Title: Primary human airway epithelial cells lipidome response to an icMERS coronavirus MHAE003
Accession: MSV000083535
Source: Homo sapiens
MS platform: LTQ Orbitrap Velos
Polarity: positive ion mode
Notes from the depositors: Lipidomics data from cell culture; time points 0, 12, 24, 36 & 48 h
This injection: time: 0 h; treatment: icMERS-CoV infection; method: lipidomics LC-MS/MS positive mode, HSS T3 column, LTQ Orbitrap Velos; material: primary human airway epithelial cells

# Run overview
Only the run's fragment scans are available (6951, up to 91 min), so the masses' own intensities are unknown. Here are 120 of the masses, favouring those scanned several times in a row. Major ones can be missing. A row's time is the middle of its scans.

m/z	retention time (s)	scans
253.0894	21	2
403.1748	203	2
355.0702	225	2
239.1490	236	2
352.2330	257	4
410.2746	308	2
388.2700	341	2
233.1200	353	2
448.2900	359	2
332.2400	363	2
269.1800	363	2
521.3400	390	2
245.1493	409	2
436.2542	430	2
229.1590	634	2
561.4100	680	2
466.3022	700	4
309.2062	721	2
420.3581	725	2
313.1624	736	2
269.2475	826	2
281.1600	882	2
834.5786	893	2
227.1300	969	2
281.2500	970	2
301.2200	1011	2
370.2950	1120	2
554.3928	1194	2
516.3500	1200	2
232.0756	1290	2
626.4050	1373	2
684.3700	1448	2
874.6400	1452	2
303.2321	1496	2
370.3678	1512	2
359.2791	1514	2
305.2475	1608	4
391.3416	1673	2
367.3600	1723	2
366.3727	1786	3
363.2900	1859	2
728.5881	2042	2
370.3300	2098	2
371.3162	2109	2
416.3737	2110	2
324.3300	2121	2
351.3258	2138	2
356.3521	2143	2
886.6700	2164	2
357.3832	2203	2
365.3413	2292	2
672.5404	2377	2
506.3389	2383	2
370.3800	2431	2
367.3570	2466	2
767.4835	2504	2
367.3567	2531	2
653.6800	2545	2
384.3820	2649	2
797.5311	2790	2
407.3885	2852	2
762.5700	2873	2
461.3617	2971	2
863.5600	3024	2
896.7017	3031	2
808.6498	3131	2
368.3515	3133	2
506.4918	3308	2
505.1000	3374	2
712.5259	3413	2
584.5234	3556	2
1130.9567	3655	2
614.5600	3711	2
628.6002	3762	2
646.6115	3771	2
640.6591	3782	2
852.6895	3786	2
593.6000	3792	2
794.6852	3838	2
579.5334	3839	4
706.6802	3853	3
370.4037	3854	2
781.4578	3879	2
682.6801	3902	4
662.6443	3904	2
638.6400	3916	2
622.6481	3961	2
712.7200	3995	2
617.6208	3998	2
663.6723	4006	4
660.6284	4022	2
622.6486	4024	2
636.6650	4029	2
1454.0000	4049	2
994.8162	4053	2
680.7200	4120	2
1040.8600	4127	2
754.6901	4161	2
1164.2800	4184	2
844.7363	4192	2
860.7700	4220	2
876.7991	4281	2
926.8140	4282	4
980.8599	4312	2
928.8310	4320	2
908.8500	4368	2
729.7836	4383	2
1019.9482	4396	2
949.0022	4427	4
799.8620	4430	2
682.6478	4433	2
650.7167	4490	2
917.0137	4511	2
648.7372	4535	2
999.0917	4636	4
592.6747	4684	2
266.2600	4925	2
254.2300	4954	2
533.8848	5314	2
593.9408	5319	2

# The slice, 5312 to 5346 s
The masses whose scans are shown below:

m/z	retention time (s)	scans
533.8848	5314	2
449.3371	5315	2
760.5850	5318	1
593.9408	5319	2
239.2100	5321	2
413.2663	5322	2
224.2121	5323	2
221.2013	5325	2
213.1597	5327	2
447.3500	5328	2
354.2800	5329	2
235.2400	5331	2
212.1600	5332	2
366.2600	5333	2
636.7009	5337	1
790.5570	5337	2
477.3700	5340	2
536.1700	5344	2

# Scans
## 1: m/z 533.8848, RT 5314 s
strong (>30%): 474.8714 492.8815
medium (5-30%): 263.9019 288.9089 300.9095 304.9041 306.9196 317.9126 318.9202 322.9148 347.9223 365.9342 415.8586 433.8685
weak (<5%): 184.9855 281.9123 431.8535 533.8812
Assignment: Reads as inorganic or metal-containing ion. Estimated probability 0.80.

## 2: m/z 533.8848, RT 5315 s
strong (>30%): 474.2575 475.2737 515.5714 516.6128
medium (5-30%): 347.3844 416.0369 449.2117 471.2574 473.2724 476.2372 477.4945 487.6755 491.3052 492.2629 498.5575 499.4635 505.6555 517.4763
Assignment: Reads as inorganic or metal-containing ion. This scan alone may not settle the call. Estimated probability 0.78.

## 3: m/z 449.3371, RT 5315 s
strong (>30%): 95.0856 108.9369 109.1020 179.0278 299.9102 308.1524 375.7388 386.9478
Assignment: Ion formula probably C26H45N2O4+.

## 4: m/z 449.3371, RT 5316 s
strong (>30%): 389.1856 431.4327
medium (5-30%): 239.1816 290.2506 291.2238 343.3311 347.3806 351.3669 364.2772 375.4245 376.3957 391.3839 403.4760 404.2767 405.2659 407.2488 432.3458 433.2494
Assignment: Ion formula probably C26H45N2O4+. This scan alone may not settle the call. Much of the strong signal is not assigned to this ion.

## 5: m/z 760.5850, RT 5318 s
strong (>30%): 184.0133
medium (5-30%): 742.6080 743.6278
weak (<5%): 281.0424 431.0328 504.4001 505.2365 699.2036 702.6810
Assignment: Tentatively the lipid PA 39:2 (C42H79O8P, [M+NH4]+). This scan alone may not settle the call. Estimated probability 0.52.

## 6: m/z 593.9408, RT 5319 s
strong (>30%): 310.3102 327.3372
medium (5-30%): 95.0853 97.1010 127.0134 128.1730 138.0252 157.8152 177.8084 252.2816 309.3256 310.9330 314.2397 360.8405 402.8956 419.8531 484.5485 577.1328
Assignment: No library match. No formula scored well. By mass alone: 97.1010 C7H13+, 95.0853 C7H11+.

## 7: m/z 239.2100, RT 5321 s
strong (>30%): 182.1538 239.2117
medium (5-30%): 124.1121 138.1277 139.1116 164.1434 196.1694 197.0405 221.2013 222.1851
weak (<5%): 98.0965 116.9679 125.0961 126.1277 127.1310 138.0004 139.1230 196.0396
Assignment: C14H27N2O+; most likely C14H26N2O as [M+H]+. No structure assigned. Estimated probability 0.71.
Peak assignments: 98.0965 C6H12N+ | 124.1121 C8H14N+ | 125.0961 C8H13O+ | 126.1277 C8H16N+ | 138.1277 C9H16N+ | 139.1116 C9H15O+ | 139.1230 C8H15N2+ | 164.1434 C11H18N+ (loss of C3H9NO) | 182.1538 C11H20NO+ (loss of C3H7N) | 196.1694 C12H22NO+ (loss of C2H5N) | 221.2013 C14H25N2+ (loss of H2O) | 222.1851 C14H24NO+ (loss of NH3) | 239.2117 precursor

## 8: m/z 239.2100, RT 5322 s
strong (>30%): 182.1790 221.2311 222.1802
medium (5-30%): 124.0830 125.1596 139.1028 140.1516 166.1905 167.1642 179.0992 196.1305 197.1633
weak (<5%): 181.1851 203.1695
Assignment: The ion is C14H27N2O+. This scan alone may not settle the call. Much of the strong signal is not assigned to this ion.

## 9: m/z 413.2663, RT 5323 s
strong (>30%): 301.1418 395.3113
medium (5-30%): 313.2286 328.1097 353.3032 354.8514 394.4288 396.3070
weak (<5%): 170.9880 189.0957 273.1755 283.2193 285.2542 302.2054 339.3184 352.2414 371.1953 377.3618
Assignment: Ion formula probably C24H38NaO4+. Estimated probability 0.73. Class: Benzene and substituted derivatives.
Chance of each structure for C24H38O4 [M+Na]+: Diisooctyl phthalate, CC(C)CCCCCOC(=O)c1ccccc1C(=O)OCCCCCC(C)C: 7% | Dioctyl Phthalate, CCCCCCCCOC(=O)c1ccccc1C(=O)OCCCCCCCC: 4% | other: 89%
Peak assignments: 301.1418 C16H22NaO4+

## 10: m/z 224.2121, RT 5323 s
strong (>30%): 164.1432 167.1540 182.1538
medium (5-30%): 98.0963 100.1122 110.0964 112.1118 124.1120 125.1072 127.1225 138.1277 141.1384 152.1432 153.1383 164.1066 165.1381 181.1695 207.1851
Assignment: C13H26N3+; most likely C13H25N3 as [M+H]+. No structure assigned. Estimated probability 0.87.
Chance of each structure for C13H25N3 [M+H]+: CC(C)C1N2CC3(C)CN1CC(C)(C2)C3N: 11% | other: 89%
Peak assignments: 98.0963 C6H12N+ | 100.1122 C6H14N+ | 110.0964 C7H12N+ | 112.1118 C7H14N+ | 124.1120 C8H14N+ | 125.1072 C7H13N2+ (loss of C6H13N) | 127.1225 C7H15N2+ (loss of C6H11N) | 138.1277 C9H16N+ (loss of C4H10N2) | 141.1384 C8H17N2+ (loss of C5H9N) | 152.1432 C10H18N+ (loss of C3H8N2) | 153.1383 C9H17N2+ (loss of C4H9N) | 164.1432 C11H18N+ (loss of C2H8N2) | 165.1381 C10H17N2+ (loss of C3H9N) | 167.1540 C10H19N2+ (loss of C3H7N) | 181.1695 C11H21N2+ (loss of C2H5N) | 207.1851 C13H23N2+ (loss of NH3)

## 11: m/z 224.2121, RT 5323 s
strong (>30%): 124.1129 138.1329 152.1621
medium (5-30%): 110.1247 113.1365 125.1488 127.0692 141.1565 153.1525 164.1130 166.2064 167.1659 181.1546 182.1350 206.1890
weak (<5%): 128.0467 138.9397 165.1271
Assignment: The ion is C13H26N3+. This scan alone may not settle the call. Much of the strong signal is not assigned to this ion.

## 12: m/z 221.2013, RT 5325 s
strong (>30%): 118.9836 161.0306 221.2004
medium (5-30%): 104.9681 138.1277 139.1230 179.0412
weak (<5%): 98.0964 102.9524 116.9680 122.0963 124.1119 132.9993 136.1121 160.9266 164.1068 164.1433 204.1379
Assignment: Ion formula probably C14H25N2+. Another ion of the same compound would help confirm this.

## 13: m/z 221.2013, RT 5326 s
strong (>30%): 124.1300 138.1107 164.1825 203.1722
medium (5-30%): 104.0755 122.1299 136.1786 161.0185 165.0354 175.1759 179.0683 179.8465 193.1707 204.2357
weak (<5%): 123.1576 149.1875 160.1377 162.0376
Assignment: Ion formula probably C14H25N2+. Another ion of the same compound would help confirm this. Much of the strong signal is not assigned to this ion.

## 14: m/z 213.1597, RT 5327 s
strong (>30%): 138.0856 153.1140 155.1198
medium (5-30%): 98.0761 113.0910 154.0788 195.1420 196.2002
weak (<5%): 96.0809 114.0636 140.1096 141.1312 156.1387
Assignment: C11H21N2O2+; most likely C11H20N2O2 as [M+H]+. No structure assigned. Much of the strong signal is not assigned to this ion.

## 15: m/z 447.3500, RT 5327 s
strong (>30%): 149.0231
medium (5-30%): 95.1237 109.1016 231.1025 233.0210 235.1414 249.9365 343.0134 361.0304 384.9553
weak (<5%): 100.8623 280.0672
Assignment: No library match. Tentative formulas, best first: C25H51O4S+, score 0.12. By mass alone: 109.1016 C8H13+.

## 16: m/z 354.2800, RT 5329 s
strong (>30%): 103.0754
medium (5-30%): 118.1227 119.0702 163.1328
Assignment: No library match. No formula scored well. By mass alone: 163.1328 C8H19O3+, 119.0702 C5H11O3+, 118.1227 C6H16NO+.

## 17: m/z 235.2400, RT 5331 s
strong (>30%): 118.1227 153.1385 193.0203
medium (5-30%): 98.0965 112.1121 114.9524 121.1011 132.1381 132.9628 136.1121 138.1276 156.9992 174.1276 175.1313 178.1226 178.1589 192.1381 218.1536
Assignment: Possibly a dimer of the ion at 118.1227. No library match. No formula scored well. By mass alone: 121.1011 C9H13+, 118.1227 C6H16NO+.

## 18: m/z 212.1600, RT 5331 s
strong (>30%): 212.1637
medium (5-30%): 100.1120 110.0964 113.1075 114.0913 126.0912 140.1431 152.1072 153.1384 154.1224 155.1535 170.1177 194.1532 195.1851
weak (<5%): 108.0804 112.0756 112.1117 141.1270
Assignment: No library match. No formula scored well.

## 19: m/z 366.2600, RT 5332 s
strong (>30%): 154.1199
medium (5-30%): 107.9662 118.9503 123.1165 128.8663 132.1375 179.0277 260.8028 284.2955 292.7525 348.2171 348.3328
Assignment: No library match. No formula scored well. By mass alone: 132.1375 C7H18NO+, 123.1165 C9H15+.

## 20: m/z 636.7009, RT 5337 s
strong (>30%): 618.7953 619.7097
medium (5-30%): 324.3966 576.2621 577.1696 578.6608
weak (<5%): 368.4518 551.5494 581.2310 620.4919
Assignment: Ion formula probably C43H90NO+.

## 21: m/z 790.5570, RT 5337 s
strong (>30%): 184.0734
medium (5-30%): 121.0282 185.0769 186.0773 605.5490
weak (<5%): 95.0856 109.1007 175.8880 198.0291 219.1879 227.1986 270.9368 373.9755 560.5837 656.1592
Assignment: C42H81NO10P+; most likely C42H80NO10P as [M+H]+. No structure assigned. Estimated probability 0.88. Class: Glycerophospholipids.
Peak assignments: 121.0282 C7H5O2+ | 184.0734 C5H15NO4P+ | 605.5490 C39H73O4+

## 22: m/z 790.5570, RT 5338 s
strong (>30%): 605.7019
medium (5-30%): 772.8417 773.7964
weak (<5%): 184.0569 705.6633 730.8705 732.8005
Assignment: The ion is C42H81NO10P+. This scan alone may not settle the call. Much of the strong signal is not assigned to this ion.

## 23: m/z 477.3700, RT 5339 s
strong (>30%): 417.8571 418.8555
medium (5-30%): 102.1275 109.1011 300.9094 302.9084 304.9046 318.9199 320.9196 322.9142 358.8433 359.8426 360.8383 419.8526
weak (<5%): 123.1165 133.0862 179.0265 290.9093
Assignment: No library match. No formula scored well. By mass alone: 109.1011 C8H13+, 102.1275 C6H16N+.

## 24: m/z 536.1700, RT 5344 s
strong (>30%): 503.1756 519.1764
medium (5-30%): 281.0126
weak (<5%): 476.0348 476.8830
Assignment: Reads as siloxane background ion. This scan alone may not settle the call. Estimated probability 0.93.

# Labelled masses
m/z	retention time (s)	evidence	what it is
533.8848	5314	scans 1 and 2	probably an inorganic or metal-containing ion
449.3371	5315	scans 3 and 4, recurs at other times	tentatively C26H45N2O4+ (perhaps background, or a peak's tail)
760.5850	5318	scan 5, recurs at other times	tentatively PA 39:2, C42H79O8P [M+NH4]+ (perhaps background, or a peak's tail)
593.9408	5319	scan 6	unassigned
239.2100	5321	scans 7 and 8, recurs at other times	probably C14H26N2O [M+H]+ (perhaps background, or a peak's tail)
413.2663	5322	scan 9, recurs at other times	tentatively C24H38NaO4+ (perhaps background, or a peak's tail)
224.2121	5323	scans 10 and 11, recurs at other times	probably C13H25N3 [M+H]+ (perhaps background, or a peak's tail)
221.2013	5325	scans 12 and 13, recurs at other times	tentatively C14H25N2+ (perhaps background, or a peak's tail)
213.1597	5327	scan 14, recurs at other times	probably C11H20N2O2 [M+H]+ (the spectrum may be mixed) (perhaps background, or a peak's tail)
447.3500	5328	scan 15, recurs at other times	unassigned (perhaps background, or a peak's tail)
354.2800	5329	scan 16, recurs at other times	unassigned (perhaps background, or a peak's tail)
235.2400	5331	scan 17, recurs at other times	unassigned (perhaps background, or a peak's tail)
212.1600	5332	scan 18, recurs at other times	unassigned (perhaps background, or a peak's tail)
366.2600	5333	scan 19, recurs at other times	unassigned (perhaps background, or a peak's tail)
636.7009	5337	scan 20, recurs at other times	tentatively C43H90NO+ (perhaps background, or a peak's tail)
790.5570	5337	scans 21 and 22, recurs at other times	probably C42H80NO10P [M+H]+ (perhaps background, or a peak's tail)
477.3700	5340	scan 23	unassigned
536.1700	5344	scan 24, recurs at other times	probably a siloxane background ion (perhaps background, or a peak's tail)